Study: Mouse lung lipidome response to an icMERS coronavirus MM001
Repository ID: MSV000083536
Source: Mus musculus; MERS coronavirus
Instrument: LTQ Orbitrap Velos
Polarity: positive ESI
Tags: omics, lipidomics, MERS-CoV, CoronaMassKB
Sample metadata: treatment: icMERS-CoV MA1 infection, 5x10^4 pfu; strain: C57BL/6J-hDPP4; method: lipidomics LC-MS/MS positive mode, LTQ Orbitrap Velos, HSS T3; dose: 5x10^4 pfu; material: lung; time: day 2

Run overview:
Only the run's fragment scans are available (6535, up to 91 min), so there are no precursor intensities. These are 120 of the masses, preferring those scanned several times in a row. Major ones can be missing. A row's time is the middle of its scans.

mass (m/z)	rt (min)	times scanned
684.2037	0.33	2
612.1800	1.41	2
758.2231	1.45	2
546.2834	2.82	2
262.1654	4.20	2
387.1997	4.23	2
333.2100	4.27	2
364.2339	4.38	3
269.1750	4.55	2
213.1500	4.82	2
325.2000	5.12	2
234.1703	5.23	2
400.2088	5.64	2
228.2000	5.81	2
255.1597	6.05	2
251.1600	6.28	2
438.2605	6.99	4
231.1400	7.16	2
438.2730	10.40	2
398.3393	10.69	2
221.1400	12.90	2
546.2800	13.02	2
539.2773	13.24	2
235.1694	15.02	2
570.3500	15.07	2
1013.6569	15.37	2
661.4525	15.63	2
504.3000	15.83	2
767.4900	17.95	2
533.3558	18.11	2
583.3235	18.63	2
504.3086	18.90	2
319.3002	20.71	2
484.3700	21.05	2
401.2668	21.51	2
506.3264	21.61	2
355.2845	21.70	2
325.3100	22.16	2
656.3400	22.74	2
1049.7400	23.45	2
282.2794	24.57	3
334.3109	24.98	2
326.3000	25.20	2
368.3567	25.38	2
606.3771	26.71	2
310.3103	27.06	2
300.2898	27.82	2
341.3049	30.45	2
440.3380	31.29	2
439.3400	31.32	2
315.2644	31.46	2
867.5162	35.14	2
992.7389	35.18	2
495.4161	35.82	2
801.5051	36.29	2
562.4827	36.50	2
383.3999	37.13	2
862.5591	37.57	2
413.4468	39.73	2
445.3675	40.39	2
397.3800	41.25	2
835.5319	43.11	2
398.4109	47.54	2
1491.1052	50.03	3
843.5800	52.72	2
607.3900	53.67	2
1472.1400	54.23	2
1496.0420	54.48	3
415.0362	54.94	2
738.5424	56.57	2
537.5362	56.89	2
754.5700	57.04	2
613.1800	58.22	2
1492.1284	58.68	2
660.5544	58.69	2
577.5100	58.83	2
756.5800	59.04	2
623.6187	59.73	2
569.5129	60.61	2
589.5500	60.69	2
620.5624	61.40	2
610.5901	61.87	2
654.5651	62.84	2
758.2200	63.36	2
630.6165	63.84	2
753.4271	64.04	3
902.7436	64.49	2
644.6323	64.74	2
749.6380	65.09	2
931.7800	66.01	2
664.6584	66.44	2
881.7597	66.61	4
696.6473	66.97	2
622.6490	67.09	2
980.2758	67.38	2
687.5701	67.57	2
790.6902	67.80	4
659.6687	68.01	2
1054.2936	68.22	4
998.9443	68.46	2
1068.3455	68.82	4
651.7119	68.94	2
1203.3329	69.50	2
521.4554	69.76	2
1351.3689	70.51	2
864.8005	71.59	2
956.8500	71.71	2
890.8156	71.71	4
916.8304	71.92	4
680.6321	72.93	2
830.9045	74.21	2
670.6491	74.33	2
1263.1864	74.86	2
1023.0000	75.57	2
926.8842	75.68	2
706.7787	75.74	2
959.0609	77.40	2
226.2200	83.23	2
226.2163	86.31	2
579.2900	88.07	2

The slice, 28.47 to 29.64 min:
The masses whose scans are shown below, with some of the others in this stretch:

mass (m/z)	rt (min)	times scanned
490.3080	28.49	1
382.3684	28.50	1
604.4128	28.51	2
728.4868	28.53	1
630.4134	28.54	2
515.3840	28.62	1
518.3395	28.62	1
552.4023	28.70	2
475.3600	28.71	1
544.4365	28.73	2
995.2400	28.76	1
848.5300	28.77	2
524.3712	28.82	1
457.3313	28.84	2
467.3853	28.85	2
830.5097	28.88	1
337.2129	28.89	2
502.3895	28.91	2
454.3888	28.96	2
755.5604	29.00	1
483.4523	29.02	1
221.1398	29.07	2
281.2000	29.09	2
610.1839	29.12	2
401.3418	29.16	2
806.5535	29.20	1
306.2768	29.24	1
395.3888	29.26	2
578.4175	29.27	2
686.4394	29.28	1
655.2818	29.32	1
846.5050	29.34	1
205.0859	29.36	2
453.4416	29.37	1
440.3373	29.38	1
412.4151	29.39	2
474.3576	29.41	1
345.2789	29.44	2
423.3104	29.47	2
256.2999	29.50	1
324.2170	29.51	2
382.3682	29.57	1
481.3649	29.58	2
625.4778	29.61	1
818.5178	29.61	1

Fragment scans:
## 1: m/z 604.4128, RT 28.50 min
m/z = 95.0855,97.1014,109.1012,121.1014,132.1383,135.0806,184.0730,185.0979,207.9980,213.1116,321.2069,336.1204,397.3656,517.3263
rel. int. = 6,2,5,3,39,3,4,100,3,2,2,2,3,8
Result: Fragments with one fitting formula: 132.1383 C7H18NO+, 95.0855 C7H11+.

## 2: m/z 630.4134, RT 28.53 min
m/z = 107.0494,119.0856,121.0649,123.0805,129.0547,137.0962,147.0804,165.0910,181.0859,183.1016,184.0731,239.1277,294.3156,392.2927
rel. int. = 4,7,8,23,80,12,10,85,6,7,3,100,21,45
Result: Fragments with one fitting formula: 119.0856 C9H11+. Ranked ion formulas (unconfirmed): C33H61NO8P+ 0.25; C40H56NO5+ 0.09.

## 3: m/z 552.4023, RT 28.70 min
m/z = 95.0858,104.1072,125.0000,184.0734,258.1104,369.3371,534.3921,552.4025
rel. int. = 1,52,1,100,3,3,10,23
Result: lysophosphatidylcholine; LPC 20:0; C28H58NO7P; [M+H]+.
Assigned peaks: 104.1072: C5H14NO+ | 184.0734: C5H15NO4P+ | 534.3921: C28H57NO6P+ (H2O lost) | 552.4025: C28H59NO7P+ (precursor)

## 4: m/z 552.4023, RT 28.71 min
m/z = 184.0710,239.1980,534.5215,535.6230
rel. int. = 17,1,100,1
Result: Composition C28H59NO7P+; not identified further. A better scan would help confirm this. Some main peaks are unassigned, so the spectrum may be mixed.

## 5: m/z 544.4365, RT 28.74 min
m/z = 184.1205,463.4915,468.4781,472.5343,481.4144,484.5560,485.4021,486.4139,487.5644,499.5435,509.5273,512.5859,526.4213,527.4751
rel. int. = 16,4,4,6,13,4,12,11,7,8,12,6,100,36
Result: Best ion formula, uncertain: C34H58NO4+.

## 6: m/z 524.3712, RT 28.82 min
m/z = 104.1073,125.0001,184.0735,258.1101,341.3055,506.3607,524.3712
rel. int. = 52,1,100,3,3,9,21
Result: lysophosphatidylcholine; LPC 18:0; C26H54NO7P; [M+H]+.
Assigned peaks: 104.1073: C5H14NO+ | 184.0735: C5H15NO4P+ | 506.3607: C26H53NO6P+ (H2O lost) | 524.3712: C26H55NO7P+ (precursor)

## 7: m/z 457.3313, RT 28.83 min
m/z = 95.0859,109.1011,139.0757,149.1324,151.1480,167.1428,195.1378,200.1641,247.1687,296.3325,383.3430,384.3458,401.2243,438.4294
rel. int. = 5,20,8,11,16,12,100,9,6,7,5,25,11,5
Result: Fragments with one fitting formula: 151.1480 C11H19+, 149.1324 C11H17+, 109.1011 C8H13+, 95.0859 C7H11+.

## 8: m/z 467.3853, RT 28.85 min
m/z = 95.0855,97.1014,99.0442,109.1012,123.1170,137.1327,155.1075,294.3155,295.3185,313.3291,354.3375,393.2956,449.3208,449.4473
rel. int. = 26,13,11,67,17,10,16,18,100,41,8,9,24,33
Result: Fragments with one fitting formula: 137.1327 C10H17+, 123.1170 C9H15+, 109.1012 C8H13+, 97.1014 C7H13+, 95.0855 C7H11+.

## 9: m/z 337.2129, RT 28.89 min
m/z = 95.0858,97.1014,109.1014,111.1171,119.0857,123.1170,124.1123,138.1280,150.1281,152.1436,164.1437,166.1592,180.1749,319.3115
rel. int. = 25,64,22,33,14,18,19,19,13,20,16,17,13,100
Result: Fragments with one fitting formula: 166.1592 C11H20N+, 164.1437 C11H18N+, 152.1436 C10H18N+, 150.1281 C10H16N+, 138.1280 C9H16N+, 124.1123 C8H14N+, 123.1170 C9H15+, 119.0857 C9H11+, 111.1171 C8H15+, 109.1014 C8H13+, 97.1014 C7H13+, 95.0858 C7H11+.

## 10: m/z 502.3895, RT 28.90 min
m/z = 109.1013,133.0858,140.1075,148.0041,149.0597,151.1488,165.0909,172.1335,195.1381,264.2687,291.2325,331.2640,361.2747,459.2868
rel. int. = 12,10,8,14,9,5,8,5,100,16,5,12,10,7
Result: Best ion formula, uncertain: C31H52NO4+. Estimated probability 0.53.
Assigned peaks: 109.1013: C8H13+ | 140.1075: C8H14NO+ | 149.0597: C9H9O2+ | 151.1488: C11H19+ | 165.0909: C10H13O2+ | 172.1335: C9H18NO2+ | 195.1381: C12H19O2+ | 264.2687: C18H34N+ | 291.2325: C19H31O2+ | 331.2640: C22H35O2+ | 361.2747: C23H37O3+

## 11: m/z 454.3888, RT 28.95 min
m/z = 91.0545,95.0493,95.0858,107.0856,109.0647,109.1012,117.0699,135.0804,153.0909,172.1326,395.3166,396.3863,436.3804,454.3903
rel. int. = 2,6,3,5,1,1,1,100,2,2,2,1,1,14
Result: Best ion formula, uncertain: C27H52NO4+. The call may need more than this one scan. Estimated probability 0.58.
Assigned peaks: 95.0493: C6H7O+ | 107.0856: C8H11+ | 135.0804: C9H11O+ | 454.3903: C27H52NO4+ (precursor)

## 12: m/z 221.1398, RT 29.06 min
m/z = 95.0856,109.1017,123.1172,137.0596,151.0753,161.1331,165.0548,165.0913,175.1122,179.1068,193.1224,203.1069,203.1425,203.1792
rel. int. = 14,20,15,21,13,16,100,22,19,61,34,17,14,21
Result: Fragments with one fitting formula: 161.1331 C12H17+.

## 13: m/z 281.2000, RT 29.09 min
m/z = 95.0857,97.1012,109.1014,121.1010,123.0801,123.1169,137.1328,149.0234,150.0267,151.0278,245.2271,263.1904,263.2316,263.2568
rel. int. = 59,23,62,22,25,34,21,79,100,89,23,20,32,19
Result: Neutral losses: H2O to 263.1904. Fragments with one fitting formula: 137.1328 C10H17+, 123.1169 C9H15+, 121.1010 C9H13+, 109.1014 C8H13+, 97.1012 C7H13+, 95.0857 C7H11+.

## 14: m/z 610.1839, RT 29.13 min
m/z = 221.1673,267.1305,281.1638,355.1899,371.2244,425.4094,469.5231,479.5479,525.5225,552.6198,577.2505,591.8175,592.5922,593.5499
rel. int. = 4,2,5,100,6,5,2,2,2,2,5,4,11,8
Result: Reads as siloxane background ion. A better scan would help confirm this. Estimated probability 0.93.

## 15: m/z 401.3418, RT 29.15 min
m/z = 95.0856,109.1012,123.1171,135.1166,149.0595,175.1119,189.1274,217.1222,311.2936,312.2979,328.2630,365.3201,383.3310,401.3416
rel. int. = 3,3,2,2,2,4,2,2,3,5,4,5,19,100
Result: Composition C27H45O2+; not identified further. Estimated probability 1.00.
Assigned peaks: 95.0856: C7H11+ | 109.1012: C8H13+ | 123.1171: C9H15+ | 135.1166: C10H15+ | 149.0595: C9H9O2+ | 175.1119: C12H15O+ | 189.1274: C13H17O+ | 217.1222: C14H17O2+ | 311.2936: C20H39O2+ (C7H6 lost) | 365.3201: C27H41+ (2 H2O lost) | 383.3310: C27H43O+ (H2O lost) | 401.3416: C27H45O2+ (precursor)

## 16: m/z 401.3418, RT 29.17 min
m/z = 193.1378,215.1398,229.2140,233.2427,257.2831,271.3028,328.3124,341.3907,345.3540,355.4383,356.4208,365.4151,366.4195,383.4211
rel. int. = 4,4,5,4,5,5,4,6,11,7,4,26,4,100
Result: Composition C27H45O2+; not identified further. A better scan would help confirm this.

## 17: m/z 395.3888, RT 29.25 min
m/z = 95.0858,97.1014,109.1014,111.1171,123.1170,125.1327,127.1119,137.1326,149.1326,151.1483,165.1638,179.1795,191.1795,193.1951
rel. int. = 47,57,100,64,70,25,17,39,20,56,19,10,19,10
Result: Ion C26H51O2+, likely [M+H]+ of C26H50O2; structure open. Estimated probability 0.81.
Assigned peaks: 95.0858: C7H11+ | 97.1014: C7H13+ | 109.1014: C8H13+ | 111.1171: C8H15+ | 123.1170: C9H15+ | 125.1327: C9H17+ | 127.1119: C8H15O+ | 137.1326: C10H17+ | 149.1326: C11H17+ | 151.1483: C11H19+ | 165.1638: C12H21+ | 179.1795: C13H23+ | 191.1795: C14H23+ | 193.1951: C14H25+

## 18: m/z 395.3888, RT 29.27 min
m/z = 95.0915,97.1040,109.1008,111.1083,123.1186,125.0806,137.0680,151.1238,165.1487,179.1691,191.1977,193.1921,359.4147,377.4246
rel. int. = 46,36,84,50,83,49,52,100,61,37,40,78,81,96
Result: Composition C26H51O2+; not identified further. A better scan would help confirm this. Some main peaks are unassigned, so the spectrum may be mixed.

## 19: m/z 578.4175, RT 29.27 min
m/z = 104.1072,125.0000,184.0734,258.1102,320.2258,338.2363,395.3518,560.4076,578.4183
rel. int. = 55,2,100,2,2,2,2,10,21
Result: Lipid: LPC 22:1 (C30H60NO7P, [M+H]+).
Assigned peaks: 104.1072: C5H14NO+ | 184.0734: C5H15NO4P+ | 560.4076: C30H59NO6P+ (H2O lost) | 578.4183: C30H61NO7P+ (precursor)

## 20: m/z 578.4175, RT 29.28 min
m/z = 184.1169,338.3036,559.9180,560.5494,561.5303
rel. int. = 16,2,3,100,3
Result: Composition C30H61NO7P+; not identified further. A better scan would help confirm this. Some main peaks are unassigned, so the spectrum may be mixed.

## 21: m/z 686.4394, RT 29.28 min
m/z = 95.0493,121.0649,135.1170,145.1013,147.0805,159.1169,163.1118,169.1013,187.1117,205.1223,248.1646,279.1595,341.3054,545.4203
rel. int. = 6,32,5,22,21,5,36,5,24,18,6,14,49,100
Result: Neutral losses: C2H8NO4P to 545.4203. Fragments with one fitting formula: 145.1013 C11H13+. Ranked ion formulas (unconfirmed): C36H65NO9P+ 0.14.

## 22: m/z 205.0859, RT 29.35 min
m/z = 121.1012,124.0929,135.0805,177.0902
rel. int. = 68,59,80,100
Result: Composition C12H13O3+; not identified further. Estimated probability 0.97.
Assigned peaks: 121.1012: C9H13+ (C3O3 lost) | 135.0805: C9H11O+ (C3H2O2 lost) | 177.0902: C11H13O2+ (CO lost)

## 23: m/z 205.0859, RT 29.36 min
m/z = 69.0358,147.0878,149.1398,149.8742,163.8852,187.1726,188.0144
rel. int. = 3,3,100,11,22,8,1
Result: Composition C12H13O3+; not identified further. A better scan would help confirm this. Some main peaks are unassigned, so the spectrum may be mixed.

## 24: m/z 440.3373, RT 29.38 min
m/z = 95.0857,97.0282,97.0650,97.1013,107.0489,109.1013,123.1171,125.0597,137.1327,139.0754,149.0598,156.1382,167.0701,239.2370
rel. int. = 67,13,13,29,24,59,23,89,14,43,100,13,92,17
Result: Best ion formula, uncertain: C25H46NO5+. Estimated probability 0.79.
Assigned peaks: 95.0857: C7H11+ | 97.0282: C5H5O2+ | 97.0650: C6H9O+ | 97.1013: C7H13+ | 107.0489: C7H7O+ | 109.1013: C8H13+ | 123.1171: C9H15+ | 125.0597: C7H9O2+ | 137.1327: C10H17+ | 139.0754: C8H11O2+ | 149.0598: C9H9O2+ | 156.1382: C9H18NO+ | 167.0701: C9H11O3+ | 239.2370: C16H31O+

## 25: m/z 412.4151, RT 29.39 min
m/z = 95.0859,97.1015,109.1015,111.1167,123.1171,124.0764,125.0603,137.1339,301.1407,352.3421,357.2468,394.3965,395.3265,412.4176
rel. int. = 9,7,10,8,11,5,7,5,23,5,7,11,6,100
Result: Best ion formula, uncertain: C26H54NO2+. A better scan would help confirm this.

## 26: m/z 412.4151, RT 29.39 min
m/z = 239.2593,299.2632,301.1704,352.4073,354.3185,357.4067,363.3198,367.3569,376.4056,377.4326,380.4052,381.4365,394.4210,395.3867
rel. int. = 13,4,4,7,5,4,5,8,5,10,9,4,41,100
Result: Best ion formula, uncertain: C26H54NO2+. Estimated probability 0.81.
Assigned peaks: 367.3569: C24H47O2+ (C2H7N lost) | 395.3867: C26H51O2+ (NH3 lost)

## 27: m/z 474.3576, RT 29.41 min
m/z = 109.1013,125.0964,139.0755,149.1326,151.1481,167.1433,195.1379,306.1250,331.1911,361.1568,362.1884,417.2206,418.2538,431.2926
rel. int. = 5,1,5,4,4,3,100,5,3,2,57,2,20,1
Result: Best ion formula, uncertain: C29H48NO4+. Estimated probability 0.66.
Assigned peaks: 109.1013: C8H13+ | 139.0755: C8H11O2+ | 151.1481: C11H19+ | 195.1379: C12H19O2+

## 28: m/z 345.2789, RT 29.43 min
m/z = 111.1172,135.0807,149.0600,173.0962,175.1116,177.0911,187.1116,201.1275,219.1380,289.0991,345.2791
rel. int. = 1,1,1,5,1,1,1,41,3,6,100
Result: Composition C23H37O2+; not identified further. Estimated probability 0.97.
Assigned peaks: 173.0962: C12H13O+ | 201.1275: C14H17O+ | 219.1380: C14H19O2+ | 345.2791: C23H37O2+ (precursor)

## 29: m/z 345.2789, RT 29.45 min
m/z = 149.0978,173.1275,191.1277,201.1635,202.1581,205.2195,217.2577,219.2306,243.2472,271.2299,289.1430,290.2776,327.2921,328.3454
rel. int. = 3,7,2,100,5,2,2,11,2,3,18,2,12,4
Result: Best ion formula, uncertain: C23H37O2+. Estimated probability 0.55.
Assigned peaks: 201.1635: C15H21+

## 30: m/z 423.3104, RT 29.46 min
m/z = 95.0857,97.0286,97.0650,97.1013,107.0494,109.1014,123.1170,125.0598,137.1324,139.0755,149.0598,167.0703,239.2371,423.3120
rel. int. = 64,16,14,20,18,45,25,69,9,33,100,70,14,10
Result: Best ion formula, uncertain: C25H43O5+. Estimated probability 0.70.
Assigned peaks: 95.0857: C7H11+ | 97.0286: C5H5O2+ | 97.0650: C6H9O+ | 97.1013: C7H13+ | 107.0494: C7H7O+ | 109.1014: C8H13+ | 123.1170: C9H15+ | 125.0598: C7H9O2+ | 137.1324: C10H17+ | 139.0755: C8H11O2+ | 149.0598: C9H9O2+ | 167.0703: C9H11O3+ | 239.2371: C16H31O+ | 423.3120: C25H43O5+ (precursor)

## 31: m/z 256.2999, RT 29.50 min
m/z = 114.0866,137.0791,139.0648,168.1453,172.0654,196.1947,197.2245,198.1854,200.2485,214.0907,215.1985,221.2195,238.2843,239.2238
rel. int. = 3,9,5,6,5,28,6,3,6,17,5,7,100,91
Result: Best ion formula, uncertain: C17H38N+. Some main peaks are unassigned, so the spectrum may be mixed.

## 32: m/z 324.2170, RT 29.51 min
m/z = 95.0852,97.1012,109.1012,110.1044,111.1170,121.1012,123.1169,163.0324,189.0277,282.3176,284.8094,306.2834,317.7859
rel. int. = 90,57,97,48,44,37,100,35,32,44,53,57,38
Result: Best ion formula, uncertain: C18H30NO4+. Estimated probability 0.80.
Assigned peaks: 95.0852: C7H11+ | 97.1012: C7H13+ | 109.1012: C8H13+ | 111.1170: C8H15+ | 121.1012: C9H13+ | 123.1169: C9H15+

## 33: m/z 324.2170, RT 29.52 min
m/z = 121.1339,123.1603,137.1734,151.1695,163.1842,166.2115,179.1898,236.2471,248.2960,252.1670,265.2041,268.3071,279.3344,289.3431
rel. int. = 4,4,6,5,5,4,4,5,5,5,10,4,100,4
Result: Best ion formula, uncertain: C18H30NO4+. A better scan would help confirm this. Some main peaks are unassigned, so the spectrum may be mixed.

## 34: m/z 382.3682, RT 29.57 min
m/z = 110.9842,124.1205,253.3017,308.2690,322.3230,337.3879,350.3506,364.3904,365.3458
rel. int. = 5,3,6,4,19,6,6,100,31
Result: Best ion formula, uncertain: C24H48NO2+.

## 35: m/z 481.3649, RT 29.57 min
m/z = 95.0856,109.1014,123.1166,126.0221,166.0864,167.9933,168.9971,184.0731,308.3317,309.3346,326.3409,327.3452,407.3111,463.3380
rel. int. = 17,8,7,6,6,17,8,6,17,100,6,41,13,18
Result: Fragments with one fitting formula: 123.1166 C9H15+, 109.1014 C8H13+, 95.0856 C7H11+.

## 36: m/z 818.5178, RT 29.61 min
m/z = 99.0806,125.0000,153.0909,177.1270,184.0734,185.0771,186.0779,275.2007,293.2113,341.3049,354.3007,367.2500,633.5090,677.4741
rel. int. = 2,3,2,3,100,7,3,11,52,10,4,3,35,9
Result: A weak lead: PS 36:3;O2, C42H76NO12P, [M+H]+. Estimated probability 0.59.
Assigned peaks: 184.0734: C5H15NO4P+ | 275.2007: C18H27O2+ | 293.2113: C18H29O3+ | 341.3049: C21H41O3+ | 633.5090: C39H69O6+ | 677.4741: C36H70O9P+

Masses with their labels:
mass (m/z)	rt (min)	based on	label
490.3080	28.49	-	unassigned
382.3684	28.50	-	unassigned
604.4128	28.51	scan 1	unassigned
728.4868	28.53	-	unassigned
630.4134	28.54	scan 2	unassigned
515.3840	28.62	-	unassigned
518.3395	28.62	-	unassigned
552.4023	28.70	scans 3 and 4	LPC 20:0, C28H58NO7P [M+H]+
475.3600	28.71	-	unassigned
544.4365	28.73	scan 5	tentatively C34H58NO4+
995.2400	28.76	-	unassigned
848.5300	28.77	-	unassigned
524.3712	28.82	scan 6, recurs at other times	LPC 18:0, C26H54NO7P [M+H]+ (perhaps background, or a peak's tail)
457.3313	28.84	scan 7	unassigned
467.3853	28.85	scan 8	unassigned
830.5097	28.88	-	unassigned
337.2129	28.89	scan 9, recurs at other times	unassigned (perhaps background, or a peak's tail)
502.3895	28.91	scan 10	tentatively C31H52NO4+
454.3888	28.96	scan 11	tentatively C27H52NO4+
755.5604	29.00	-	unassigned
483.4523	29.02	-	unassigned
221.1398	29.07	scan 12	unassigned
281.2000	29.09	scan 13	unassigned
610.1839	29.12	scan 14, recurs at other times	probably a siloxane background ion (perhaps background, or a peak's tail)
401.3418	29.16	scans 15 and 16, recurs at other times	C27H45O2+ (perhaps background, or a peak's tail)
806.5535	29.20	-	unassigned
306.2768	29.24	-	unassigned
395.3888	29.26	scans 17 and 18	probably C26H50O2 [M+H]+
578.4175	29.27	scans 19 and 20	LPC 22:1, C30H60NO7P [M+H]+
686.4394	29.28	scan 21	unassigned
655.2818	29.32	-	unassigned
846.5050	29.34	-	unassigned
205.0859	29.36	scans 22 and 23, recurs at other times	C12H13O3+ (perhaps background, or a peak's tail)
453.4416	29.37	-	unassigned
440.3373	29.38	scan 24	tentatively C25H46NO5+
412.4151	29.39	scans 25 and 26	tentatively C26H54NO2+
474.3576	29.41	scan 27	tentatively C29H48NO4+
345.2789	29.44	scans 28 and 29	C23H37O2+
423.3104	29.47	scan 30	tentatively C25H43O5+
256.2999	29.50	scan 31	tentatively C17H38N+ (the spectrum may be mixed)
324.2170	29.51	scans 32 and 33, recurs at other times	tentatively C18H30NO4+ (perhaps background, or a peak's tail)
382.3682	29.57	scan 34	tentatively C24H48NO2+
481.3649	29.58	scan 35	unassigned
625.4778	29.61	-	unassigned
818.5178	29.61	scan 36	tentatively PS 36:3;O2, C42H76NO12P [M+H]+